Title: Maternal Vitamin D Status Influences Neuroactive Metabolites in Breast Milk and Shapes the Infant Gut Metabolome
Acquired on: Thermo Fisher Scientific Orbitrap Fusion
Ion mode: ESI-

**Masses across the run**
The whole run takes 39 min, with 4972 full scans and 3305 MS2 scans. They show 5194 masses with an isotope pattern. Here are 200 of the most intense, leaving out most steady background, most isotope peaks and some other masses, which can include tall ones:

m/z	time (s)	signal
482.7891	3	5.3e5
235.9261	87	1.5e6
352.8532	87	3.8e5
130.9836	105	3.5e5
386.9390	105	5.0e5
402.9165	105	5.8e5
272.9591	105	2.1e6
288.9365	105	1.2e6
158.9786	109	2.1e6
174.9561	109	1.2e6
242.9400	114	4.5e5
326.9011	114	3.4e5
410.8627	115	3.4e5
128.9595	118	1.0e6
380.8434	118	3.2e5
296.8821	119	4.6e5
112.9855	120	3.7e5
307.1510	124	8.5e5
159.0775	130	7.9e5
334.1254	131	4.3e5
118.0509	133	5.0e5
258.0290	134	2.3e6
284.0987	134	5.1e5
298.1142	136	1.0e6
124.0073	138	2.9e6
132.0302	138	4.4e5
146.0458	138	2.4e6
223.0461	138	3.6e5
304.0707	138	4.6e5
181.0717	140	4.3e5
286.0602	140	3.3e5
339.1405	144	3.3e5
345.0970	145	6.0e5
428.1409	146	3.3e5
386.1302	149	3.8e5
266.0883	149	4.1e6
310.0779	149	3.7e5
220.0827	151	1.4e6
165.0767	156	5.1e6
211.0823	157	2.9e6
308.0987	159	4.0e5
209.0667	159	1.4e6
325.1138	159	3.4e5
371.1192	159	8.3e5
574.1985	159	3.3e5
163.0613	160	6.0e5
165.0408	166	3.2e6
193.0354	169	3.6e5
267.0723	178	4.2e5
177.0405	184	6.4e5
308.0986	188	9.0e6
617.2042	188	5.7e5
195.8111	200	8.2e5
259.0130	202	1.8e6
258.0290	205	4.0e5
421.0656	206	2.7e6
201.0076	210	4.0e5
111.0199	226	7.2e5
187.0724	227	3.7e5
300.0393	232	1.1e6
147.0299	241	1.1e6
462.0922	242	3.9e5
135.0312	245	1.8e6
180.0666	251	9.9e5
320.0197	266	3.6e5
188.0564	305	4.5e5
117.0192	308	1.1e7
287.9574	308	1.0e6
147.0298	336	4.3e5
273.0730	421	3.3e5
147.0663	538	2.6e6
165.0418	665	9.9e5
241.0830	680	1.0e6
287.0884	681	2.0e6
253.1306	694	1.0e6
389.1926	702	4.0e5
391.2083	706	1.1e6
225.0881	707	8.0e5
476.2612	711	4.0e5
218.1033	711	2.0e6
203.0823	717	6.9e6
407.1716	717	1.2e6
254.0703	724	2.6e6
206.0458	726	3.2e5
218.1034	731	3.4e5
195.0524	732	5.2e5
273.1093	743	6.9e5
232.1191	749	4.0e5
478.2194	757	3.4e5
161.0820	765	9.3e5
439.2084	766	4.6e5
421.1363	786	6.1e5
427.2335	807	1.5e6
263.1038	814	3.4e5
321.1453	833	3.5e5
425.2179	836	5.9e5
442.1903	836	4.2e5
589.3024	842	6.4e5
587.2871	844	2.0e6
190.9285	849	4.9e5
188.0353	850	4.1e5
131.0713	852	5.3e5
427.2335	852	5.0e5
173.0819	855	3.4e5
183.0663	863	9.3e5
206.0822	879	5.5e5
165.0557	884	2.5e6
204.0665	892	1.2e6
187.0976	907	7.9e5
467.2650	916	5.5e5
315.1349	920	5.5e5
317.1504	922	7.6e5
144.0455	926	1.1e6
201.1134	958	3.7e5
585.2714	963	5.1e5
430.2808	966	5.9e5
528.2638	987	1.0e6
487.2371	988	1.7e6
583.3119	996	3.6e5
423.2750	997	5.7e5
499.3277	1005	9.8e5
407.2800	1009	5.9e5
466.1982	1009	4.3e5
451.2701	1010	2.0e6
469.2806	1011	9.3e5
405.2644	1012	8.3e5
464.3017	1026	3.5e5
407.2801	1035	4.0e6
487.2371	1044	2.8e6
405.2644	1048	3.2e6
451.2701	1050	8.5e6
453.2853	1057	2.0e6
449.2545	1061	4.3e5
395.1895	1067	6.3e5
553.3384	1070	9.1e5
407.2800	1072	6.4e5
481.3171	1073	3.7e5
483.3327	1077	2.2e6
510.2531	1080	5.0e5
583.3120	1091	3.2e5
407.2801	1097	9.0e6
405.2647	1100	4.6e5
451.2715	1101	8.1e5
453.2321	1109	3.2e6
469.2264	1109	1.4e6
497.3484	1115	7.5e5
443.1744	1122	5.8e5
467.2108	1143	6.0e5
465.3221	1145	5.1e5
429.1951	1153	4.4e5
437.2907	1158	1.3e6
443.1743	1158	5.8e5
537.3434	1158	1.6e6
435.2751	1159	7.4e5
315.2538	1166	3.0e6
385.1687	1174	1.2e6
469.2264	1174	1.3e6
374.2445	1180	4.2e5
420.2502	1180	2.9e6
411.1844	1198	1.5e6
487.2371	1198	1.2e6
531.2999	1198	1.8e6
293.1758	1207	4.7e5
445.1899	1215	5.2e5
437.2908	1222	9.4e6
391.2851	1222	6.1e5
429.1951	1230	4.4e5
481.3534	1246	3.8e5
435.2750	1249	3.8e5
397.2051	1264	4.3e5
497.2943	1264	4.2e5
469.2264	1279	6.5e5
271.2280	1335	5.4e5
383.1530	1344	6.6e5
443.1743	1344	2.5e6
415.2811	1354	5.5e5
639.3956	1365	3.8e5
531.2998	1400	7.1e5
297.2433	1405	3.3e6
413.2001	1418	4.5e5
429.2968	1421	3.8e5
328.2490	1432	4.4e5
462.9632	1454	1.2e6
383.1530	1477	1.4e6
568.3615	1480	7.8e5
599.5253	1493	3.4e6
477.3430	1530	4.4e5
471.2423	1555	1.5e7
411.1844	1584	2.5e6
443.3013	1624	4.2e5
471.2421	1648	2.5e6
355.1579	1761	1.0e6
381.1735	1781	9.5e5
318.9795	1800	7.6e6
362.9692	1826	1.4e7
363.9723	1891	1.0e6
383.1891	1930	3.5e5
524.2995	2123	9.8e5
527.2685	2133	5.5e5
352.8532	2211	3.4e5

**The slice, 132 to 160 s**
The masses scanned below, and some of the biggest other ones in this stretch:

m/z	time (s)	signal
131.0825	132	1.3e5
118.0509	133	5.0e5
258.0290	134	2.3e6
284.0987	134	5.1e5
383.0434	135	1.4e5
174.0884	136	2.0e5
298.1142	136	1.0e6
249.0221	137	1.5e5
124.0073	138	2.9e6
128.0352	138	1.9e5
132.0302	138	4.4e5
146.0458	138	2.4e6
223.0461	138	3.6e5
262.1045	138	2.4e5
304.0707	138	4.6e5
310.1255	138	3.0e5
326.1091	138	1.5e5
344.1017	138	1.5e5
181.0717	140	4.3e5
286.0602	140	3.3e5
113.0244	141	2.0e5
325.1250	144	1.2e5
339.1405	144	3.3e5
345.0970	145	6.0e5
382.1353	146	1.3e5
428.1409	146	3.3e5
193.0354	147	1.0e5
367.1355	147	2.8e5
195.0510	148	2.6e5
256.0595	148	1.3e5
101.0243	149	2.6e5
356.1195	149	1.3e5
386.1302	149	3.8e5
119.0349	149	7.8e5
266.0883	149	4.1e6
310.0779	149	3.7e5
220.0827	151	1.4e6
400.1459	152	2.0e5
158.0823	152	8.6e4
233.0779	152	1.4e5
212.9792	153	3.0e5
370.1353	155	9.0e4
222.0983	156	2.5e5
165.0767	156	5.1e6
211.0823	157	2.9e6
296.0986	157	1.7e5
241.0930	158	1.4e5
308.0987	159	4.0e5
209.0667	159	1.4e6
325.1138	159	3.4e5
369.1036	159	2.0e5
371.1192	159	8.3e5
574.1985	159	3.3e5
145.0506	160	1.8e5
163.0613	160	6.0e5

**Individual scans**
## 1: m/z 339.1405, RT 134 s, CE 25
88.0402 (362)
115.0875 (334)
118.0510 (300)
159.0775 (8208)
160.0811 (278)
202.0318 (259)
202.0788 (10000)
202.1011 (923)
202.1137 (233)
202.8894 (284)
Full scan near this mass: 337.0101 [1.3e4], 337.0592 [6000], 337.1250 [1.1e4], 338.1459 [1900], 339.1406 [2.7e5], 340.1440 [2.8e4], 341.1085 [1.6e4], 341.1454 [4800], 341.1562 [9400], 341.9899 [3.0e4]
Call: Mass differences fit C6H12O6 to 159.0775.

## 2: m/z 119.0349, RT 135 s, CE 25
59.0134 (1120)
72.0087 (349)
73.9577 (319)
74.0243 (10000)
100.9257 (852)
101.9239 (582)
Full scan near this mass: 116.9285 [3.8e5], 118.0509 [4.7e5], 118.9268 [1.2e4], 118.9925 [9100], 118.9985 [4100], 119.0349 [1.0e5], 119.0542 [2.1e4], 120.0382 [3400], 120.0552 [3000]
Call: Ion formula C4H7O4-; adduct and structure open. Much of the strong signal is not assigned to this ion.

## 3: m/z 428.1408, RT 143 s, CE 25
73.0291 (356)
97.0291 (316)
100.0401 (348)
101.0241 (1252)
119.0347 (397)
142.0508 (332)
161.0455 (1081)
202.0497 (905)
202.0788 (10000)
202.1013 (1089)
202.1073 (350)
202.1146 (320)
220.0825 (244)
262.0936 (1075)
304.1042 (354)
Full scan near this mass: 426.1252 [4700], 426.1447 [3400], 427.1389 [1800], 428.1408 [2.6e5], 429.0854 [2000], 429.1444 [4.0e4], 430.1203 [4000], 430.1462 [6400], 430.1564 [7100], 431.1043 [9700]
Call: Not annotated.

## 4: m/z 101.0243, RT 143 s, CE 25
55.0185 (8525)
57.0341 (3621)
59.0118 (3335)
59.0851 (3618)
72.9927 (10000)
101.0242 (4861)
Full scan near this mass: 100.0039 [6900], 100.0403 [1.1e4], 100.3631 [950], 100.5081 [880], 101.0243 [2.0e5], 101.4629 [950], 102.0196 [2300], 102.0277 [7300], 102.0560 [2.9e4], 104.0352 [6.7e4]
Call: Ion formula C4H5O3-; adduct and structure open.
Fragment ions:
  55.0185 C3H3O- (CH2O2 lost)
  57.0341 C3H5O- (CO2 lost)
  72.9927 C2HO3- (C2H4 lost)
  101.0242 precursor

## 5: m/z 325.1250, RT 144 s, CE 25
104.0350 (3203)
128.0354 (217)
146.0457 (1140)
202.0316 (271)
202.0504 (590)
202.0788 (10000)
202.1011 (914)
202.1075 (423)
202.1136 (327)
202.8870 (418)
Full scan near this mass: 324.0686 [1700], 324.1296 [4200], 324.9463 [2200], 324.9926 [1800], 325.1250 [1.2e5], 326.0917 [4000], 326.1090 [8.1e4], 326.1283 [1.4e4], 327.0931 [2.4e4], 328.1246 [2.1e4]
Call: Unassigned.

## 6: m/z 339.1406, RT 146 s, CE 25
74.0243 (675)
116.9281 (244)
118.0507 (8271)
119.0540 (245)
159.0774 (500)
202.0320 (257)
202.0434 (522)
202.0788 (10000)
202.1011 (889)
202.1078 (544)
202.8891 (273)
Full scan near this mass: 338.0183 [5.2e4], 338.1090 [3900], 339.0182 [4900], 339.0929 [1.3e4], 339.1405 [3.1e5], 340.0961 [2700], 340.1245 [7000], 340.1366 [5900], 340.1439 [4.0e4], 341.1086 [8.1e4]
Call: No annotation.

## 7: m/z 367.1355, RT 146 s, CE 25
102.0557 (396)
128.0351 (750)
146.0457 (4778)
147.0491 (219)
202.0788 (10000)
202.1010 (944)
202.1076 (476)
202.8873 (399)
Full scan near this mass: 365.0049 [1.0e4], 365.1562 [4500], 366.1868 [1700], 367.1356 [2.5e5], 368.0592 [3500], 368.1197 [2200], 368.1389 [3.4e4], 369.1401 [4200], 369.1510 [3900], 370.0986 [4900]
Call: Unknown.

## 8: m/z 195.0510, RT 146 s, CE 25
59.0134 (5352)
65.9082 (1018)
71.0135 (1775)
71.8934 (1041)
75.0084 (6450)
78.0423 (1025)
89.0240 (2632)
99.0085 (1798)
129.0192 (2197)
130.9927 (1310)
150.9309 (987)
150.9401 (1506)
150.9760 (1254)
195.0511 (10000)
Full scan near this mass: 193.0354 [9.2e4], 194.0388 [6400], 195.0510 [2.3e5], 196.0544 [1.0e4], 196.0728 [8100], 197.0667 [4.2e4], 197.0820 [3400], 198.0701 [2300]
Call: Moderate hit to Gluconic acid, O=C(O)C(O)C(O)C(O)C(O)CO; C6H12O7 as [M-H]-. The formula is firmer than the structure.
Fragment ions:
  59.0134 C2H3O2-
  71.0135 C3H3O2-
  75.0084 C2H3O3-
  89.0240 C3H5O3-
  99.0085 C4H3O3-
  129.0192 C5H5O4-
  195.0511 precursor

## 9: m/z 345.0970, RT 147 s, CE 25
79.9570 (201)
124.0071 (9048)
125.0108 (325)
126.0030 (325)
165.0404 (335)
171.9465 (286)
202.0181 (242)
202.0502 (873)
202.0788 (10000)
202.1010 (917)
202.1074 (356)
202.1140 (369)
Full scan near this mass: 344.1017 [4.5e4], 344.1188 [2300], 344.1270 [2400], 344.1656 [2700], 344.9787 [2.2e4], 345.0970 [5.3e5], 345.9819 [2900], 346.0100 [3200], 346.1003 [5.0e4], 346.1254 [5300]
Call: Candidate ion formulas, none certain: C17H12F3N4O- 0.10.

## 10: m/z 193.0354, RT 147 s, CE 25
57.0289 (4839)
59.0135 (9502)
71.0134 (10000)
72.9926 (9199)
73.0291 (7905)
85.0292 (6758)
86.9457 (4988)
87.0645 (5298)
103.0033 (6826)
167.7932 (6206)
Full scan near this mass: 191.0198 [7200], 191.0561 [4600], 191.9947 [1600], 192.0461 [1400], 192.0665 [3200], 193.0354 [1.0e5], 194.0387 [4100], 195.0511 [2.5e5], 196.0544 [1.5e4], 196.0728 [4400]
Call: Ion formula C6H9O7-; adduct and structure open.
Fragment ions:
  59.0135 C2H3O2-
  71.0134 C3H3O2-
  72.9926 C2HO3-
  73.0291 C3H5O2-
  85.0292 C4H5O2-
  103.0033 C3H3O4- (C3H6O3 lost)

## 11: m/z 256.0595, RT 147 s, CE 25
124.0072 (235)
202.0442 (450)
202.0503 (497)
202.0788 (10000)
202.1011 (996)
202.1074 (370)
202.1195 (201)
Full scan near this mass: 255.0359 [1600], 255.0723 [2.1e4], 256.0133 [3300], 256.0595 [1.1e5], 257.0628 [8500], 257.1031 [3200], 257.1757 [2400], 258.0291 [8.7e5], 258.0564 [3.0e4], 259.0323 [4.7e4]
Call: Ion formula C8H15ClNO6-; adduct and structure open. This ion alone may not settle the call. Much of the strong signal is not assigned to this ion.

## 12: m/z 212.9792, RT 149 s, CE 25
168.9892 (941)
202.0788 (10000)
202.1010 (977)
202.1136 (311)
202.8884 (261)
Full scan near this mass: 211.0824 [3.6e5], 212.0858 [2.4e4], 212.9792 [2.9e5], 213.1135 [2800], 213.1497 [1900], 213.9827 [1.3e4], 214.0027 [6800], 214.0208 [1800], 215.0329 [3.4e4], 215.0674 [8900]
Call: Ion formula C4F7O2-; adduct and structure open. Much of the strong signal is not assigned to this ion.

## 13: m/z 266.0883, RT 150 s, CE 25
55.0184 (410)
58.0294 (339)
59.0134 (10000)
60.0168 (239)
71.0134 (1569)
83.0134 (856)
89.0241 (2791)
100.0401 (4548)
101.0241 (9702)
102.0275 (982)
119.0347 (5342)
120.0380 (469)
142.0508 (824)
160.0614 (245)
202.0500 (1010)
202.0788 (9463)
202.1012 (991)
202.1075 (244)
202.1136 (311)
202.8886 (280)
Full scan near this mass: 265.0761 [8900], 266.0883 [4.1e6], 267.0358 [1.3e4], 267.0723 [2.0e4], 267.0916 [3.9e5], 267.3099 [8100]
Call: Comes out with scan 11, and the two masses fit one molecule, C8H15NO6, as [M+Cl]- there and [M+HCOO]- here. That would make the ion C9H16NO8-.
Fragment ions:
  55.0184 C3H3O-
  59.0134 C2H3O2-
  71.0134 C3H3O2-
  83.0134 C4H3O2-
  89.0241 C3H5O3-
  100.0401 C4H6NO2-
  101.0241 C4H5O3-
  119.0347 C4H7O4-
  142.0508 C6H8NO3-

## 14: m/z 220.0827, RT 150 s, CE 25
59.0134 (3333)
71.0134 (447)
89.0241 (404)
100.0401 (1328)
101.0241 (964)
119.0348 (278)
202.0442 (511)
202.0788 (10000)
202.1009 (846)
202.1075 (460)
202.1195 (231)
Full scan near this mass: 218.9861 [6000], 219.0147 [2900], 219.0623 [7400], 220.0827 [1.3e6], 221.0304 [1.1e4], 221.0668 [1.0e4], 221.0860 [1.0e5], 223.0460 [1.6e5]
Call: Appears at about the same time as scan 11, and together they fit one molecule, C8H15NO6, as [M+Cl]- there and [M-H]- here. The ion is then C8H14NO6-.

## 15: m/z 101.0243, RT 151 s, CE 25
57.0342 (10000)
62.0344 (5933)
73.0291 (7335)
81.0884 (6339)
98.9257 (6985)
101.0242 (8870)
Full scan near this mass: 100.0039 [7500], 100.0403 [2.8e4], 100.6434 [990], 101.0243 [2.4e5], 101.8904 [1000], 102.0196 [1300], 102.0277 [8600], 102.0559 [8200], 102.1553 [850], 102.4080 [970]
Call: Ion formula C4H5O3-; adduct and structure open.

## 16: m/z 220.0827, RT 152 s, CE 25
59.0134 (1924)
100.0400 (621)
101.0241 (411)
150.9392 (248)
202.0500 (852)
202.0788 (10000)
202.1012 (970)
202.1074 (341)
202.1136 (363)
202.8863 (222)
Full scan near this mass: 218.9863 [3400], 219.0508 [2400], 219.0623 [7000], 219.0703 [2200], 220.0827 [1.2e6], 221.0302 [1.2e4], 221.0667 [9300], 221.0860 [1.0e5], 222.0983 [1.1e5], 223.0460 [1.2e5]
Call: Appears at about the same time as scan 11, and together they fit one molecule, C8H15NO6, as [M+Cl]- there and [M-H]- here. That would make the ion C8H14NO6-.

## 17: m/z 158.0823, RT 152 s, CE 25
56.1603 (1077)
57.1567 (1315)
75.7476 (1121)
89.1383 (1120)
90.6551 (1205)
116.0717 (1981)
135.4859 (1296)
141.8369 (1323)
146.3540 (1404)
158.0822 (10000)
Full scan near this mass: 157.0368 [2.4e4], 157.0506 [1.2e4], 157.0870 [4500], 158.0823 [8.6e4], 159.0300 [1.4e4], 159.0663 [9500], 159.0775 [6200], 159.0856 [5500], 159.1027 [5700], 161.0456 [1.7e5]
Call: Ion formula probably C7H12NO3-. This scan alone may not settle the call.

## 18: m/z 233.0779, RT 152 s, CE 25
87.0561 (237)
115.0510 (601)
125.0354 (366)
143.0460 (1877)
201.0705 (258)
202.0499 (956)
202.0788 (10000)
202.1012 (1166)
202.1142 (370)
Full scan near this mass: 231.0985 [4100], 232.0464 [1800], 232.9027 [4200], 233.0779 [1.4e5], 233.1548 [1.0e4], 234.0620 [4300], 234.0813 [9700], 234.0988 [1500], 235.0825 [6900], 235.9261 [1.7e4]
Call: Ion formula probably C8H13N2O6-. This spectrum alone may not be enough to confirm it. Much of the strong signal is not assigned to this ion.

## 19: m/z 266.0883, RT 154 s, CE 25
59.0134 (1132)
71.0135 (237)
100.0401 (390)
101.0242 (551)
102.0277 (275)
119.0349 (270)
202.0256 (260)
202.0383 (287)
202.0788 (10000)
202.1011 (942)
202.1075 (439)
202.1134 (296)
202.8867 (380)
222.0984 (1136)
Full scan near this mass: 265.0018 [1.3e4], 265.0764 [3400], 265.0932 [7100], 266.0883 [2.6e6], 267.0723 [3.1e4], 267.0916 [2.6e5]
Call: Appears at about the same time as scan 11, and the two masses fit one molecule, C8H15NO6, as [M+Cl]- there and [M+HCOO]- here. So this ion is probably C9H16NO8-.

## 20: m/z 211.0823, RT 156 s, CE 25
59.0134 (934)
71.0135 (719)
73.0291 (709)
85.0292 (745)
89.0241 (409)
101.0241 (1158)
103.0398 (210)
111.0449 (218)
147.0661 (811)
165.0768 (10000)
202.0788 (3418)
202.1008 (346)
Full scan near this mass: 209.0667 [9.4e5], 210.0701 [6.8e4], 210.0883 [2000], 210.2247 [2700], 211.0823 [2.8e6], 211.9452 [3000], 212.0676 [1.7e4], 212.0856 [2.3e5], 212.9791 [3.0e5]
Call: Ion formula C7H15O7-; adduct and structure open. Likely class: Organooxygen compounds.
Fragment ions:
  59.0134 C2H3O2-
  71.0135 C3H3O2-
  73.0291 C3H5O2-
  85.0292 C4H5O2-
  89.0241 C3H5O3-
  101.0241 C4H5O3-
  147.0661 C6H11O4- (CH2O2 + H2O lost)
  165.0768 C6H13O5- (CH2O2 lost)

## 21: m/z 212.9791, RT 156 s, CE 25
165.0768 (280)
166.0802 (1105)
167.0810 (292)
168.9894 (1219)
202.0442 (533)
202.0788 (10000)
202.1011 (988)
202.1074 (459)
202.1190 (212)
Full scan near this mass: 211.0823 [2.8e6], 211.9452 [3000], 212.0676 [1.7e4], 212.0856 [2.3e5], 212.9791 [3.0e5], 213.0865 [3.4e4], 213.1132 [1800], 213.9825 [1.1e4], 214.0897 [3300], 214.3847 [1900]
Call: Ion formula C4F7O2-; adduct and structure open. Much of the strong signal is not assigned to this ion.

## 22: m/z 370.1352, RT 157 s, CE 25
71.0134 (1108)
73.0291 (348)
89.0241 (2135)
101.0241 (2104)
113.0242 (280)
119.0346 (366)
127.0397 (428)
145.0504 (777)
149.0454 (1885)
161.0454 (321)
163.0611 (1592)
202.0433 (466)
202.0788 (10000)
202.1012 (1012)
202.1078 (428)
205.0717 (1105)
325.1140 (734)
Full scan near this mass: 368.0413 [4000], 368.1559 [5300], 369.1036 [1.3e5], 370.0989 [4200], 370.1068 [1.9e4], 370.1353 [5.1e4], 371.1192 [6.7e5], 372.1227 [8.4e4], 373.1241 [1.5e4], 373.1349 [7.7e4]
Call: No annotation.

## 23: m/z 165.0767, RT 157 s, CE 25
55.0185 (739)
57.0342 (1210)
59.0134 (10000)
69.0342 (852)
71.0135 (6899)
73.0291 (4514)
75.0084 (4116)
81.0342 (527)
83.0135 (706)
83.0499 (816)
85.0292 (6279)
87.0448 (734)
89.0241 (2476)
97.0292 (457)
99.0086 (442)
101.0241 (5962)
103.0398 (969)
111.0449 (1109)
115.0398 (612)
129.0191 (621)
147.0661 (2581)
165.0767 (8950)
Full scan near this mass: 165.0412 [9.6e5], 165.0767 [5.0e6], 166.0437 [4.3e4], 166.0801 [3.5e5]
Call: Appears at about the same time as scan 20, which has this ion among its fragments, so it may be a piece broken off in the ion source. Going by this scan only: Ion formula C6H13O5-; adduct and structure open.
Fragment ions:
  55.0185 C3H3O-
  57.0342 C3H5O-
  59.0134 C2H3O2-
  69.0342 C4H5O-
  71.0135 C3H3O2-
  73.0291 C3H5O2- (C3H8O3 lost)
  75.0084 C2H3O3- (C4H10O2 lost)
  81.0342 C5H5O-
  83.0135 C4H3O2-
  83.0499 C5H7O-
  85.0292 C4H5O2-
  87.0448 C4H7O2- (C2H6O3 lost)
  89.0241 C3H5O3- (C3H8O2 lost)
  97.0292 C5H5O2-
  99.0086 C4H3O3-
  101.0241 C4H5O3-
  103.0398 C4H7O3- (C2H6O2 lost)
  111.0449 C6H7O2- (3 H2O lost)
  115.0398 C5H7O3-
  147.0661 C6H11O4- (H2O lost)
  165.0767 precursor

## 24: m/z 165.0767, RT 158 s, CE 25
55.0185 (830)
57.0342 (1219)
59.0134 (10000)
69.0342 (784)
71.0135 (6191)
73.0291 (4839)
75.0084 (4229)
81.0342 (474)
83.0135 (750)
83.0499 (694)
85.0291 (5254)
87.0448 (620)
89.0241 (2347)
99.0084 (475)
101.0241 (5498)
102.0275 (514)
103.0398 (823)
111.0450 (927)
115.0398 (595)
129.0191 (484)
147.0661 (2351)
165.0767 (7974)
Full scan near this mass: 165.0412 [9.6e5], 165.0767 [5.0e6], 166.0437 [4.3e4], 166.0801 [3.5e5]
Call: Comes out with scan 20, which has this ion among its fragments, so it may be a piece formed before the scan. Going by this scan only: Ion formula C6H13O5-; adduct and structure open. Likely class: Organooxygen compounds.
Fragment ions:
  55.0185 C3H3O-
  57.0342 C3H5O-
  59.0134 C2H3O2-
  69.0342 C4H5O-
  71.0135 C3H3O2-
  73.0291 C3H5O2- (C3H8O3 lost)
  75.0084 C2H3O3- (C4H10O2 lost)
  81.0342 C5H5O-
  83.0135 C4H3O2-
  83.0499 C5H7O-
  85.0291 C4H5O2-
  87.0448 C4H7O2- (C2H6O3 lost)
  89.0241 C3H5O3- (C3H8O2 lost)
  99.0084 C4H3O3-
  101.0241 C4H5O3-
  103.0398 C4H7O3- (C2H6O2 lost)
  111.0450 C6H7O2- (3 H2O lost)
  115.0398 C5H7O3-
  147.0661 C6H11O4- (H2O lost)
  165.0767 precursor

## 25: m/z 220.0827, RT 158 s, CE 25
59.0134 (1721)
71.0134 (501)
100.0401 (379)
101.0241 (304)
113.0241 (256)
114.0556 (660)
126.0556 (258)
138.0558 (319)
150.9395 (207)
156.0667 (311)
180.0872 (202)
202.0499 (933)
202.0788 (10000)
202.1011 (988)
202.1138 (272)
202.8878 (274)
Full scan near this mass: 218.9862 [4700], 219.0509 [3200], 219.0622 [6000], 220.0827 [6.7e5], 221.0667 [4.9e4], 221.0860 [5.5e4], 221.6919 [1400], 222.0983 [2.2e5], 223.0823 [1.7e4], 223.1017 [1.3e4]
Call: Comes out with scan 11, and together they fit one molecule, C8H15NO6, as [M+Cl]- there and [M-H]- here. So this ion is probably C8H14NO6-.

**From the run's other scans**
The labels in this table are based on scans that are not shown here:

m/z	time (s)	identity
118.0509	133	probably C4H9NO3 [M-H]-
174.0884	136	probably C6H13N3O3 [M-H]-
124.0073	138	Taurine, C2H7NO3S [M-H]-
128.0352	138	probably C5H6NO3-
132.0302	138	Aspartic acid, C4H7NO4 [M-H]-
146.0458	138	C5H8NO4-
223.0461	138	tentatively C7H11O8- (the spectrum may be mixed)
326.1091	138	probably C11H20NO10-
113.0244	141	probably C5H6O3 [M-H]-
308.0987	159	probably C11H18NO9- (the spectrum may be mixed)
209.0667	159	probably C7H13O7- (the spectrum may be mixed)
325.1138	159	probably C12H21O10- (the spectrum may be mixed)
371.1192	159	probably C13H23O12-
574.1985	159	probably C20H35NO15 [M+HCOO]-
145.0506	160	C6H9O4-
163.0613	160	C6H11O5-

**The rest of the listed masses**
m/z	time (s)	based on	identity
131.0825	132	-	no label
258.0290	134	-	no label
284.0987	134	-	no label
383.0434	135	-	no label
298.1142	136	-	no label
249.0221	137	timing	probably [2M-H]- of the molecule that gives 124.0073 (Taurine)
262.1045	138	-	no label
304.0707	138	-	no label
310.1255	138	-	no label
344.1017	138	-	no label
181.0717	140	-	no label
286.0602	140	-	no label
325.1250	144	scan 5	no label
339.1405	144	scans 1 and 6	no label
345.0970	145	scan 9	no label
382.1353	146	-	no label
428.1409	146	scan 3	no label
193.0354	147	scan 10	C6H9O7-
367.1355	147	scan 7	no label
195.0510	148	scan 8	tentatively Gluconic acid or an isomer, C6H12O7 [M-H]-
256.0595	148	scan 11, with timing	probably [M+Cl]- of the molecule that gives 266.0883 (C8H15NO6)
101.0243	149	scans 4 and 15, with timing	C4H5O3-, probably an in-source fragment of the molecule that gives 266.0883 (C8H15NO6)
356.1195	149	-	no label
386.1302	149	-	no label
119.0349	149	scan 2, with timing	C4H7O4-, probably an in-source fragment of the molecule that gives 266.0883 (C8H15NO6)
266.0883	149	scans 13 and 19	C9H16NO8-, which with 220.0827, 256.0595, 101.0243 and 119.0349 fits [M+HCOO]- of C8H15NO6
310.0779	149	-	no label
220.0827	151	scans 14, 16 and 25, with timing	probably [M-H]- of the molecule that gives 266.0883 (C8H15NO6)
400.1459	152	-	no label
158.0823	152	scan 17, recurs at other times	tentatively C7H12NO3- (perhaps background, or a peak's tail)
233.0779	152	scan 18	tentatively C8H13N2O6- (the spectrum may be mixed)
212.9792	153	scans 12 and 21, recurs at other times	probably C4F7O2- (the spectrum may be mixed) (perhaps background, or a peak's tail)
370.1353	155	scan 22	no label
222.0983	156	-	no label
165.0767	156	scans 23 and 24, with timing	C6H13O5-, probably an in-source fragment of the molecule that gives 211.0823 (C7H15O7-)
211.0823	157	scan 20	C7H15O7-
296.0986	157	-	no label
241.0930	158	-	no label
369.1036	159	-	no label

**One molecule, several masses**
- At 138 s, 2 masses probably come from one molecule, Taurine (C2H7NO3S): 124.0073 [M-H]- and 249.0221 [2M-H]-.
- At 149 s, 5 masses probably come from one molecule, C8H15NO6: 266.0883 [M+HCOO]-, 220.0827 [M-H]-, 256.0595 [M+Cl]-, 101.0243 fragment and 119.0349 fragment.